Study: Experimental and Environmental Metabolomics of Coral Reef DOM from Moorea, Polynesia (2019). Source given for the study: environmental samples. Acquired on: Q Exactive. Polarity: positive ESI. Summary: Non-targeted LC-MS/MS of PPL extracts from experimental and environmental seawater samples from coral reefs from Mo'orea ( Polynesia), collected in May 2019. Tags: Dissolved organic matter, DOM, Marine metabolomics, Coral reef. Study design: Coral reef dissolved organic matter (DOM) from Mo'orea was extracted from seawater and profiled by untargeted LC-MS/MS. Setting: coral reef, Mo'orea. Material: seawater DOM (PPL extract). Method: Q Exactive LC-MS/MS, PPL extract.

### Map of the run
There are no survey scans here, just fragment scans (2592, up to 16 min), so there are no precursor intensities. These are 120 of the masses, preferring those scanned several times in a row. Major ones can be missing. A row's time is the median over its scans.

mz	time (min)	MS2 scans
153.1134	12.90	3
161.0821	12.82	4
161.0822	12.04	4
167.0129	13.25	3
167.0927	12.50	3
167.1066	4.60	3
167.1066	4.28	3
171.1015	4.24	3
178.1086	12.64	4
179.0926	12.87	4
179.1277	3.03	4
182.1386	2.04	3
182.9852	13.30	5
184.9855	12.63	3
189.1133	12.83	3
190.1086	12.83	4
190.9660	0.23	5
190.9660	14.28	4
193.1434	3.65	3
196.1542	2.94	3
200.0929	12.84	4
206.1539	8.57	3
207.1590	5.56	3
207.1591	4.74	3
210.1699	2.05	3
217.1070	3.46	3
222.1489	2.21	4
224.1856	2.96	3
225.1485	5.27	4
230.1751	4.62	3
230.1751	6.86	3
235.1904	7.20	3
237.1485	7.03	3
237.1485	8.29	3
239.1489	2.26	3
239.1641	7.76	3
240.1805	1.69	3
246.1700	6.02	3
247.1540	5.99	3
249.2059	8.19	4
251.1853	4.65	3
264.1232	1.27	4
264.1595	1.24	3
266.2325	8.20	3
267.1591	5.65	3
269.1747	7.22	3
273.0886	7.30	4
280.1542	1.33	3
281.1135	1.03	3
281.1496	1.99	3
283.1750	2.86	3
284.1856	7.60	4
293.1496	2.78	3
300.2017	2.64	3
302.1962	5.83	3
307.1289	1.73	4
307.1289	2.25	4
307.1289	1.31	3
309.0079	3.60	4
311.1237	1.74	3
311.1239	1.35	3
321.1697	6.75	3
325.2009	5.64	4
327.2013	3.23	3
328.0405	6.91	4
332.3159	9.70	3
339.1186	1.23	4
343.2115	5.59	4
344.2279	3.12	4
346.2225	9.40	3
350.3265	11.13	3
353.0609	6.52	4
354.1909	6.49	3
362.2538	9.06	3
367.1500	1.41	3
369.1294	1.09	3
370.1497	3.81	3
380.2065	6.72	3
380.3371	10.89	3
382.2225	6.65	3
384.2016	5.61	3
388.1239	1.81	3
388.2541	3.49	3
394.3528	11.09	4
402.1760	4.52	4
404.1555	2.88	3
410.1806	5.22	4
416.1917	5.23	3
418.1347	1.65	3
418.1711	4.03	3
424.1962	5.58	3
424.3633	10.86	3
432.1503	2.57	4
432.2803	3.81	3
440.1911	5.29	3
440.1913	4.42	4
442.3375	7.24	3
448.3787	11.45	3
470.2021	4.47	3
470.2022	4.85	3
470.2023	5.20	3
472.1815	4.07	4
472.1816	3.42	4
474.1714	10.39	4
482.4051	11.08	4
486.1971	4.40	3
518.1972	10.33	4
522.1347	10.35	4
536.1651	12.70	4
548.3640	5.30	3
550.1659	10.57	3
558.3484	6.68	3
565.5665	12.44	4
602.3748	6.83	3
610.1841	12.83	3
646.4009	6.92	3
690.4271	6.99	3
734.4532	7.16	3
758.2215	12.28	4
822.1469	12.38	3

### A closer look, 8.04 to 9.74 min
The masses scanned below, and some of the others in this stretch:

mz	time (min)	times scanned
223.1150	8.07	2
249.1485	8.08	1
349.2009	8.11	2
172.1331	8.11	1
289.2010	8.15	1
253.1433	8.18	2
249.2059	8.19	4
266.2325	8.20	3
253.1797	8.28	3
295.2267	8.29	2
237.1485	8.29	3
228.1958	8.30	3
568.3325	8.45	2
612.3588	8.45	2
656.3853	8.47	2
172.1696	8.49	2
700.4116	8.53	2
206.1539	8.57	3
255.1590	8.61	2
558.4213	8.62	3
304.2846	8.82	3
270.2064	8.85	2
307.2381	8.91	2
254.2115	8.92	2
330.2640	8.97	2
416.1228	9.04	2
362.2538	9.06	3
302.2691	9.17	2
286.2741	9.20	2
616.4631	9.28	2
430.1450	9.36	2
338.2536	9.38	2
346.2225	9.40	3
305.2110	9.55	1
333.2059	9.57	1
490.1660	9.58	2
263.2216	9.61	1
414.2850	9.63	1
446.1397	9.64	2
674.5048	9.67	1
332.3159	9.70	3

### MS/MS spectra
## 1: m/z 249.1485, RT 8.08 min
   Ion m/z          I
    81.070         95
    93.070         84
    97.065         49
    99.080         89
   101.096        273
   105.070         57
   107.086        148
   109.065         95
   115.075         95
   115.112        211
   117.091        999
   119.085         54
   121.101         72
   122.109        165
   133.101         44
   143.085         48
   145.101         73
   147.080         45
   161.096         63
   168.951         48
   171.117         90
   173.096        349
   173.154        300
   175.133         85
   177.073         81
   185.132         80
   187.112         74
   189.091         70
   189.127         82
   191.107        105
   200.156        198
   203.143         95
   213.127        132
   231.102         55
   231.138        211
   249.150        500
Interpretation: Ion formula C15H21O3+; adduct and structure open.
Fragment ions: 249.150 = precursor; 231.138 = C15H19O2+ loss of H2O; 213.127 = C15H17O+ loss of 2 H2O; 203.143 = C14H19O+ loss of CH2O2; 191.107 = C12H15O2+ loss of C3H6O; 189.127 = C13H17O+ loss of C2H4O2; 189.091 = C12H13O2+ loss of C3H8O; 187.112 = C13H15O+ loss of C2H6O2; 185.132 = C14H17+ loss of CH2O2 + H2O; 173.096 = C12H13O+ loss of C3H8O2; 171.117 = C13H15+ loss of C2H6O3; 161.096 = C11H13O+ loss of C4H8O2; 147.080 = C10H11O+; 145.101 = C11H13+; 143.085 = C11H11+; 133.101 = C10H13+; 121.101 = C9H13+; 119.085 = C9H11+; 117.091 = C6H13O2+; 115.112 = C7H15O+; 115.075 = C6H11O2+; 109.065 = C7H9O+; 107.086 = C8H11+; 105.070 = C8H9+; 101.096 = C6H13O+; 99.080 = C6H11O+; 97.065 = C6H9O+; 93.070 = C7H9+; 81.070 = C6H9+

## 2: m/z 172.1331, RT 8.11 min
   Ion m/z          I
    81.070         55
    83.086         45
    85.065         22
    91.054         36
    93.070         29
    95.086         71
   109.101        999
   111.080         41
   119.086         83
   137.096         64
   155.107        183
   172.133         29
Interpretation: Ion formula C9H18NO2+; adduct and structure open.
Fragment ions: 172.133 = precursor; 155.107 = C9H15O2+ loss of NH3; 137.096 = C9H13O+ loss of H2O + NH3; 119.086 = C9H11+ loss of 2 H2O + NH3; 111.080 = C7H11O+ loss of C2H7NO; 109.101 = C8H13+ loss of CH5NO2; 95.086 = C7H11+ loss of C2H7NO2; 83.086 = C6H11+ loss of C3H7NO2; 81.070 = C6H9+ loss of C3H9NO2

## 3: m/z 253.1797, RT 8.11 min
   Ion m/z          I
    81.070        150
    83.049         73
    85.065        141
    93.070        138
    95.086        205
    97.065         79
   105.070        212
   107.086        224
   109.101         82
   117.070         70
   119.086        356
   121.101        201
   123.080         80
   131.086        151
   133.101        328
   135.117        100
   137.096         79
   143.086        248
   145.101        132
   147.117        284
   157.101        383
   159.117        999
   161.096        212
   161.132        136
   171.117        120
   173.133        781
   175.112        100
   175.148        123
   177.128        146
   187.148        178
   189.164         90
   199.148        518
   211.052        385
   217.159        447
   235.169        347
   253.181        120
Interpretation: Ion formula C15H25O3+; adduct and structure open.
Fragment ions: 253.181 = precursor; 235.169 = C15H23O2+ loss of H2O; 217.159 = C15H21O+ loss of 2 H2O; 199.148 = C15H19+ loss of 3 H2O; 189.164 = C14H21+ loss of CH2O2 + H2O; 187.148 = C14H19+; 177.128 = C12H17O+ loss of C3H8O2; 175.148 = C13H19+ loss of C2H6O3; 175.112 = C12H15O+; 173.133 = C13H17+; 171.117 = C13H15+; 161.132 = C12H17+ loss of C3H8O3; 159.117 = C12H15+; 157.101 = C12H13+; 147.117 = C11H15+; 137.096 = C9H13O+; 135.117 = C10H15+; 133.101 = C10H13+; 131.086 = C10H11+; 123.080 = C8H11O+; 121.101 = C9H13+; 119.086 = C9H11+; 117.070 = C9H9+; 109.101 = C8H13+; 107.086 = C8H11+; 105.070 = C8H9+; 97.065 = C6H9O+; 95.086 = C7H11+; 93.070 = C7H9+; 85.065 = C5H9O+; 83.049 = C5H7O+; 81.070 = C6H9+

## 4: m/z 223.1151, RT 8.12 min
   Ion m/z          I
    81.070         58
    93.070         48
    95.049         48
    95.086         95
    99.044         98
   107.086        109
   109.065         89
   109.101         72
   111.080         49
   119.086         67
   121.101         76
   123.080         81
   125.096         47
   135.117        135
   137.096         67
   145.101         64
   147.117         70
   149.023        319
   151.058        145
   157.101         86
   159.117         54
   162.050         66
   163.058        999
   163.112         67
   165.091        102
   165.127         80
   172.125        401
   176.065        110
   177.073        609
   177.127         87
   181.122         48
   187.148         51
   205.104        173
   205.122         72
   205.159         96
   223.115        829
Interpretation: Ion formula C13H19OS+; adduct and structure open.
Fragment ions: 223.115 = precursor; 205.104 = C13H17S+ loss of H2O; 177.127 = C12H17O+ loss of CH2S; 177.073 = C11H13S+ loss of C2H6O; 176.065 = C11H12S+•; 172.125 = C13H16+•; 165.127 = C11H17O+ loss of C2H2S; 163.112 = C11H15O+ loss of C2H4S; 163.058 = C10H11S+ loss of C3H8O; 159.117 = C12H15+ loss of CH4OS; 157.101 = C12H13+; 151.058 = C9H11S+ loss of C4H8O; 147.117 = C11H15+ loss of C2H4OS; 145.101 = C11H13+ loss of C2H6OS; 137.096 = C9H13O+ loss of C4H6S; 135.117 = C10H15+ loss of C3H4OS; 125.096 = C8H13O+ loss of C5H6S; 123.080 = C8H11O+; 121.101 = C9H13+; 119.086 = C9H11+; 111.080 = C7H11O+; 109.101 = C8H13+; 109.065 = C7H9O+; 107.086 = C8H11+; 95.086 = C7H11+; 95.049 = C6H7O+; 93.070 = C7H9+; 81.070 = C6H9+

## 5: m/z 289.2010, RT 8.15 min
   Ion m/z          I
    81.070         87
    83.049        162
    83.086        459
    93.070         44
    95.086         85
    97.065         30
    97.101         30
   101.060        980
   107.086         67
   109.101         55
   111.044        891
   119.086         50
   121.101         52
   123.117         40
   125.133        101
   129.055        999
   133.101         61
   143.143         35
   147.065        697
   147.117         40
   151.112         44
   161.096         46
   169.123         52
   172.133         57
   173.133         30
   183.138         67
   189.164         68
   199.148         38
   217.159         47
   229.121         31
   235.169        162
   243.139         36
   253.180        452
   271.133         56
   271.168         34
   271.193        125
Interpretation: Likely formula C15H28O5 ([M+H]+, ion C15H29O5+).
Possible structures for C15H28O5 [M+H]+ (probability): 6-(9-hydroxynonoxy)-6-oxohexanoic acid, O=C(O)CCCCC(=O)OCCCCCCCCCO: 0.25; not listed: 0.75
Fragment ions: 253.180 = C15H25O3+ loss of 2 H2O; 235.169 = C15H23O2+ loss of 3 H2O; 217.159 = C15H21O+; 189.164 = C14H21+; 183.138 = C11H19O2+; 169.123 = C10H17O2+; 151.112 = C10H15O+; 147.117 = C11H15+; 147.065 = C6H11O4+; 133.101 = C10H13+; 129.055 = C6H9O3+; 125.133 = C9H17+; 121.101 = C9H13+; 119.086 = C9H11+; 111.044 = C6H7O2+; 109.101 = C8H13+; 107.086 = C8H11+; 101.060 = C5H9O2+; 95.086 = C7H11+; 93.070 = C7H9+; 83.086 = C6H11+; 83.049 = C5H7O+; 81.070 = C6H9+

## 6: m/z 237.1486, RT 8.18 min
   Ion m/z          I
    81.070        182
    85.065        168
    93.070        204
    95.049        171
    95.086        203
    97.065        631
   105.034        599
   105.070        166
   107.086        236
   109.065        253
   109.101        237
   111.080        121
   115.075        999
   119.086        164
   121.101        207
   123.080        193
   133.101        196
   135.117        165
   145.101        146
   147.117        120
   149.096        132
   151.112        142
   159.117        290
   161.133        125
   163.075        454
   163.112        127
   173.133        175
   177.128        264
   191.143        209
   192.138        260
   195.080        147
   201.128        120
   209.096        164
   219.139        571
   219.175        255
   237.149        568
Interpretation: Ion formula C14H21O3+; adduct and structure open.
Fragment ions: 237.149 = precursor; 219.139 = C14H19O2+ loss of H2O; 201.128 = C14H17O+ loss of 2 H2O; 191.143 = C13H19O+ loss of CH2O2; 177.128 = C12H17O+ loss of C2H4O2; 173.133 = C13H17+ loss of CH2O2 + H2O; 163.112 = C11H15O+ loss of C3H6O2; 163.075 = C10H11O2+ loss of C4H10O; 161.133 = C12H17+ loss of C2H4O3; 159.117 = C12H15+ loss of C2H6O3; 151.112 = C10H15O+ loss of C4H6O2; 149.096 = C10H13O+ loss of C4H8O2; 147.117 = C11H15+ loss of C3H6O3; 145.101 = C11H13+ loss of C3H8O3; 135.117 = C10H15+; 133.101 = C10H13+; 123.080 = C8H11O+; 121.101 = C9H13+; 119.086 = C9H11+; 115.075 = C6H11O2+; 111.080 = C7H11O+; 109.101 = C8H13+; 109.065 = C7H9O+; 107.086 = C8H11+; 105.070 = C8H9+; 105.034 = C7H5O+; 97.065 = C6H9O+; 95.086 = C7H11+; 95.049 = C6H7O+; 93.070 = C7H9+; 85.065 = C5H9O+; 81.070 = C6H9+

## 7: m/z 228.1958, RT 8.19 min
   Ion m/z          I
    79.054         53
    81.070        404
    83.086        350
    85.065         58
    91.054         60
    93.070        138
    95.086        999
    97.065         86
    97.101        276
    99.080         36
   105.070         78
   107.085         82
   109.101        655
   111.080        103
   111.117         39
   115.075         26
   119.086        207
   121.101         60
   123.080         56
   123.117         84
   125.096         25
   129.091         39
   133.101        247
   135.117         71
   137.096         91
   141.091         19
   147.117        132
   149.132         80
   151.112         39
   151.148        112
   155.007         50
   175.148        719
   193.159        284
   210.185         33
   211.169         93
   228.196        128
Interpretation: Ion formula C13H26NO2+; adduct and structure open. Likely class: Fatty Acyls.
Fragment ions: 228.196 = precursor; 211.169 = C13H23O2+ loss of NH3; 193.159 = C13H21O+ loss of H2O + NH3; 175.148 = C13H19+ loss of 2 H2O + NH3; 151.148 = C11H19+ loss of C2H7NO2; 149.132 = C11H17+; 147.117 = C11H15+; 135.117 = C10H15+; 133.101 = C10H13+; 123.117 = C9H15+; 123.080 = C8H11O+; 121.101 = C9H13+; 119.086 = C9H11+; 111.080 = C7H11O+; 109.101 = C8H13+; 107.085 = C8H11+; 105.070 = C8H9+; 97.101 = C7H13+; 97.065 = C6H9O+; 95.086 = C7H11+; 93.070 = C7H9+; 91.054 = C7H7+; 85.065 = C5H9O+; 83.086 = C6H11+; 81.070 = C6H9+; 79.054 = C6H7+

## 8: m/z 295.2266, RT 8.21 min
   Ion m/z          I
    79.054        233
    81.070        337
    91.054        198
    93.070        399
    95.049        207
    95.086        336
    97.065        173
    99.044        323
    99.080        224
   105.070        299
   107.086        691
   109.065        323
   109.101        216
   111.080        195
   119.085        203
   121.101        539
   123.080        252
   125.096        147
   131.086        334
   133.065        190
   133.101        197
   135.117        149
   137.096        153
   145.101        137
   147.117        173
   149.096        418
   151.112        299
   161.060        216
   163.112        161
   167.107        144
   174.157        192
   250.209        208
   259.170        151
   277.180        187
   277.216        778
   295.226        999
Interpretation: Likely formula C18H30O3 ([M+H]+, ion C18H31O3+).
Fragment ions: 295.226 = precursor; 277.216 = C18H29O2+ loss of H2O; 167.107 = C10H15O2+; 163.112 = C11H15O+; 151.112 = C10H15O+; 149.096 = C10H13O+; 147.117 = C11H15+; 145.101 = C11H13+; 137.096 = C9H13O+; 135.117 = C10H15+; 133.101 = C10H13+; 133.065 = C9H9O+; 131.086 = C10H11+; 125.096 = C8H13O+; 123.080 = C8H11O+; 121.101 = C9H13+; 119.085 = C9H11+; 111.080 = C7H11O+; 109.101 = C8H13+; 109.065 = C7H9O+; 107.086 = C8H11+; 105.070 = C8H9+; 99.080 = C6H11O+; 99.044 = C5H7O2+; 97.065 = C6H9O+; 95.086 = C7H11+; 95.049 = C6H7O+; 93.070 = C7H9+; 91.054 = C7H7+; 81.070 = C6H9+; 79.054 = C6H7+

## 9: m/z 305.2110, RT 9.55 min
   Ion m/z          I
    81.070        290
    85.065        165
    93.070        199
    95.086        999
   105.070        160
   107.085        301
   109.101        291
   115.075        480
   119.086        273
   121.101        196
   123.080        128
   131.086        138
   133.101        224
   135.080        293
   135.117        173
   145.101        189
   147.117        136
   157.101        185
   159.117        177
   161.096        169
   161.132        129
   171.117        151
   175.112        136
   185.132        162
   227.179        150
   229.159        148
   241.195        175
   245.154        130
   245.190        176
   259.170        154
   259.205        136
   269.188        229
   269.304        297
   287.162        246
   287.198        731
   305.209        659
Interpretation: Losses from the precursor: CH2O2 to 259.205, C2H6O to 259.170, C2H4O2 to 245.190, CH2O2 + H2O to 241.195. By mass alone: 171.117 C13H15+, 161.132 C12H17+, 159.117 C12H15+, 157.101 C12H13+, 147.117 C11H15+, 145.101 C11H13+, 135.117 C10H15+, 135.080 C9H11O+, 133.101 C10H13+, 131.086 C10H11+, 123.080 C8H11O+, 121.101 C9H13+, 119.086 C9H11+, 115.075 C6H11O2+, 109.101 C8H13+, 107.085 C8H11+, 105.070 C8H9+, 95.086 C7H11+, 93.070 C7H9+, 85.065 C5H9O+, 81.070 C6H9+. No confident formula. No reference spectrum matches.

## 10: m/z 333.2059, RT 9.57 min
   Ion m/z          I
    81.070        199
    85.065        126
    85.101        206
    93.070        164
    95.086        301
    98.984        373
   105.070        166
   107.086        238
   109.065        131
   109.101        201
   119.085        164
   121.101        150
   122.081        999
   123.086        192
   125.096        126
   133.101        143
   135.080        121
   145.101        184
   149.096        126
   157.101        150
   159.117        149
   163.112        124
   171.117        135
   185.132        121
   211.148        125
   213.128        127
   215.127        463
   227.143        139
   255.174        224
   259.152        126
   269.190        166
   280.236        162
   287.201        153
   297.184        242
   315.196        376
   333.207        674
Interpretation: Ion formula C20H29O4+; adduct and structure open.
Fragment ions: 333.207 = precursor; 315.196 = C20H27O3+ loss of H2O; 297.184 = C20H25O2+ loss of 2 H2O; 287.201 = C19H27O2+ loss of CH2O2; 269.190 = C19H25O+ loss of CH2O2 + H2O; 255.174 = C18H23O+ loss of C2H6O3; 227.143 = C16H19O+; 215.127 = C11H19O4+; 213.128 = C15H17O+; 211.148 = C16H19+; 185.132 = C14H17+; 171.117 = C13H15+; 163.112 = C11H15O+; 159.117 = C12H15+; 157.101 = C12H13+; 149.096 = C10H13O+; 145.101 = C11H13+; 135.080 = C9H11O+; 133.101 = C10H13+; 125.096 = C8H13O+; 121.101 = C9H13+; 119.085 = C9H11+; 109.101 = C8H13+; 109.065 = C7H9O+; 107.086 = C8H11+; 105.070 = C8H9+; 95.086 = C7H11+; 93.070 = C7H9+; 85.101 = C6H13+; 85.065 = C5H9O+; 81.070 = C6H9+

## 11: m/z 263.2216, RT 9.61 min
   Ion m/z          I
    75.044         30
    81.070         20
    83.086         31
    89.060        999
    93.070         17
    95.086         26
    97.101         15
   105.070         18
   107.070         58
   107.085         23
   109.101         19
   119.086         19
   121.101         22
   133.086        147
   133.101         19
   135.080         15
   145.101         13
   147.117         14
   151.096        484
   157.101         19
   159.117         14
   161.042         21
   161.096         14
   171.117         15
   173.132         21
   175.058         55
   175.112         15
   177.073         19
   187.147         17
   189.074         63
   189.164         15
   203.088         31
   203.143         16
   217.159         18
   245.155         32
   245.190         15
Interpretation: Tentatively 2-[2-(2-octoxyethoxy)ethoxy]ethanol, CCCCCCCCOCCOCCOCCO or a related isomer (C14H30O4, [M+H]+). Likely class: Organooxygen compounds.
Possible structures for C14H30O4 [M+H]+ (probability): 2-[2-(2-octoxyethoxy)ethoxy]ethanol, CCCCCCCCOCCOCCOCCO: 0.14; not listed: 0.86
Fragment ions: 151.096 = C6H15O4+; 107.070 = C4H11O3+

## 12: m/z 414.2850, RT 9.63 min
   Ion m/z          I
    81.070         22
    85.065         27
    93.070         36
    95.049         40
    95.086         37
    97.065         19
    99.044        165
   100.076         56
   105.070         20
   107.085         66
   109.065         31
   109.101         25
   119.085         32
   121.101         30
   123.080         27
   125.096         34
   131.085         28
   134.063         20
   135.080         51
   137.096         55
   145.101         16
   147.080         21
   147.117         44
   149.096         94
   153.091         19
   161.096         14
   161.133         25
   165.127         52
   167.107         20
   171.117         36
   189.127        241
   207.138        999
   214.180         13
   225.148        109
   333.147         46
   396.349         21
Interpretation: Likely formula C22H36O6 ([M+NH4]+, ion C22H40NO6+).
Fragment ions: 225.148 = C13H21O3+; 207.138 = C13H19O2+; 189.127 = C13H17O+; 165.127 = C11H17O+; 149.096 = C10H13O+; 147.117 = C11H15+; 137.096 = C9H13O+; 135.080 = C9H11O+; 107.085 = C8H11+; 99.044 = C5H7O2+

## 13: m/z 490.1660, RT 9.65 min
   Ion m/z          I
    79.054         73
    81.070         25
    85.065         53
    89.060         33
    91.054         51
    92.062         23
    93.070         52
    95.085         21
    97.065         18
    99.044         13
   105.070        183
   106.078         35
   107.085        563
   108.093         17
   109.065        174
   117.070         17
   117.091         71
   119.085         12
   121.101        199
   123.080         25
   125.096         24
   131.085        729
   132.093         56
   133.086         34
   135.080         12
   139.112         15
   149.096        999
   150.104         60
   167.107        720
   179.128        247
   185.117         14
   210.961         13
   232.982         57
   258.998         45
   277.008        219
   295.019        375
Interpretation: By mass alone: 149.096 C10H13O+, 131.085 C10H11+, 121.101 C9H13+, 117.091 C6H13O2+, 109.065 C7H9O+, 107.085 C8H11+, 105.070 C8H9+, 93.070 C7H9+, 91.054 C7H7+, 85.065 C5H9O+, 79.054 C6H7+. No confident formula. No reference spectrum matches.

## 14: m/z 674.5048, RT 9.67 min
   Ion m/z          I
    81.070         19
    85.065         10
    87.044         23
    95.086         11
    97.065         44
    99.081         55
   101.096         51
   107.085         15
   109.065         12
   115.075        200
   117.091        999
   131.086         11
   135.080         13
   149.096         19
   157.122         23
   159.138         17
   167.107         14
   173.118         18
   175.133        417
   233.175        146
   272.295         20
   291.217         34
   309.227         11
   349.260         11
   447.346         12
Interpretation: Likely PPG (11), CC(O)COC(C)COC(C)COC(C)COC(C)COC(C)COC(C)COC(C)COC(C)COC(C)COC(C)CO (C33H68O12, [M+NH4]+). Likely class: Organooxygen compounds.
Possible structures for C33H68O12 [M+NH4]+ (probability): PPG (11), CC(O)COC(C)COC(C)COC(C)COC(C)COC(C)COC(C)COC(C)COC(C)COC(C)COC(C)CO: 0.71; not listed: 0.29
Fragment ions: 233.175 = C12H25O4+; 175.133 = C9H19O3+; 117.091 = C6H13O2+; 115.075 = C6H11O2+; 101.096 = C6H13O+; 99.081 = C6H11O+; 97.065 = C6H9O+

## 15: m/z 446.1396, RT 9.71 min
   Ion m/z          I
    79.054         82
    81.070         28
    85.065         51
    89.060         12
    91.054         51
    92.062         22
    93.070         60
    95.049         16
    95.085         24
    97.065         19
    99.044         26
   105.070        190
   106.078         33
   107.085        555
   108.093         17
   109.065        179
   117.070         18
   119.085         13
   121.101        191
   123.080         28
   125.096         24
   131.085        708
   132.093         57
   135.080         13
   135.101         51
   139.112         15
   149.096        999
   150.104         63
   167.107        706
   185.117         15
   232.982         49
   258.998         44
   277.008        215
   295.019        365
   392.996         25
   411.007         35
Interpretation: By mass alone: 167.107 C10H15O2+, 149.096 C10H13O+, 135.101 C6H15O3+, 131.085 C10H11+, 121.101 C9H13+, 109.065 C7H9O+, 107.085 C8H11+, 105.070 C8H9+, 93.070 C7H9+, 91.054 C7H7+, 85.065 C5H9O+, 79.054 C6H7+. No confident formula. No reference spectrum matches.

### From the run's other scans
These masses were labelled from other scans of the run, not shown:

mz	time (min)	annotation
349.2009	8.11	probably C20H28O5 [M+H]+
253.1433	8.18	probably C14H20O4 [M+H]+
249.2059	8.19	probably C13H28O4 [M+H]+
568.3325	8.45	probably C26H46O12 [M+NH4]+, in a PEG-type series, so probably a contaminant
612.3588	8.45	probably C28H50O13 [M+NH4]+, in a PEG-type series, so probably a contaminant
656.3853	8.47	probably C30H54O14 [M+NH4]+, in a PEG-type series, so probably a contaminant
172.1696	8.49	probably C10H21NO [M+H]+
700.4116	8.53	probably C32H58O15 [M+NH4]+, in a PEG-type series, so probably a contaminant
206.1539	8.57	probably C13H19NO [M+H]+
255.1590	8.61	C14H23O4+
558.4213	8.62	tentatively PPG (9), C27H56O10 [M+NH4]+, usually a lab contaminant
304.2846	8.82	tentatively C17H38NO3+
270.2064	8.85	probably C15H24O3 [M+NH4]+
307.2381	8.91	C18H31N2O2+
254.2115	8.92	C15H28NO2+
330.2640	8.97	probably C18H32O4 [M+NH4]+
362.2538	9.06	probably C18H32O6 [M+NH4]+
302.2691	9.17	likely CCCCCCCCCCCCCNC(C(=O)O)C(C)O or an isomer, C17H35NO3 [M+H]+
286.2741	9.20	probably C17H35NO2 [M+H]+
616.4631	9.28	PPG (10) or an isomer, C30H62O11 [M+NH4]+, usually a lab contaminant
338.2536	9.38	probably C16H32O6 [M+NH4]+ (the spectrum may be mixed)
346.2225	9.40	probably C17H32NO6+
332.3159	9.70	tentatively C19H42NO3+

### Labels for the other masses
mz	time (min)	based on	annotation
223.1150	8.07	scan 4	C13H19OS+
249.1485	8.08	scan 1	C15H21O3+
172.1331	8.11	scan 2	C9H18NO2+
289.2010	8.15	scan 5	probably C15H28O5 [M+H]+
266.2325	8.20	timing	probably [M+NH4]+ of the molecule that gives 249.2059 (C13H28O4)
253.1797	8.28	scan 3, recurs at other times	C15H25O3+ (perhaps background, or a peak's tail)
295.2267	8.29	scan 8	probably C18H30O3 [M+H]+
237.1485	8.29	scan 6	C14H21O3+
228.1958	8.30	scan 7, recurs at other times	C13H26NO2+ (perhaps background, or a peak's tail)
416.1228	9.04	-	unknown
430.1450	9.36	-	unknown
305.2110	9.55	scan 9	unknown
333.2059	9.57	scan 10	C20H29O4+
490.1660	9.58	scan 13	unknown
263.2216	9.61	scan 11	tentatively 2-[2-(2-octoxyethoxy)ethoxy]ethanol or an isomer, C14H30O4 [M+H]+, usually a lab contaminant
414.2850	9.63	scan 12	probably C22H36O6 [M+NH4]+
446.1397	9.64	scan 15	unknown
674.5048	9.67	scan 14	likely PPG (11), C33H68O12 [M+NH4]+, usually a lab contaminant

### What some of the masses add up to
- At 8.19 min, 2 masses probably come from one molecule, C13H28O4: 249.2059 [M+H]+ and 266.2325 [M+NH4]+.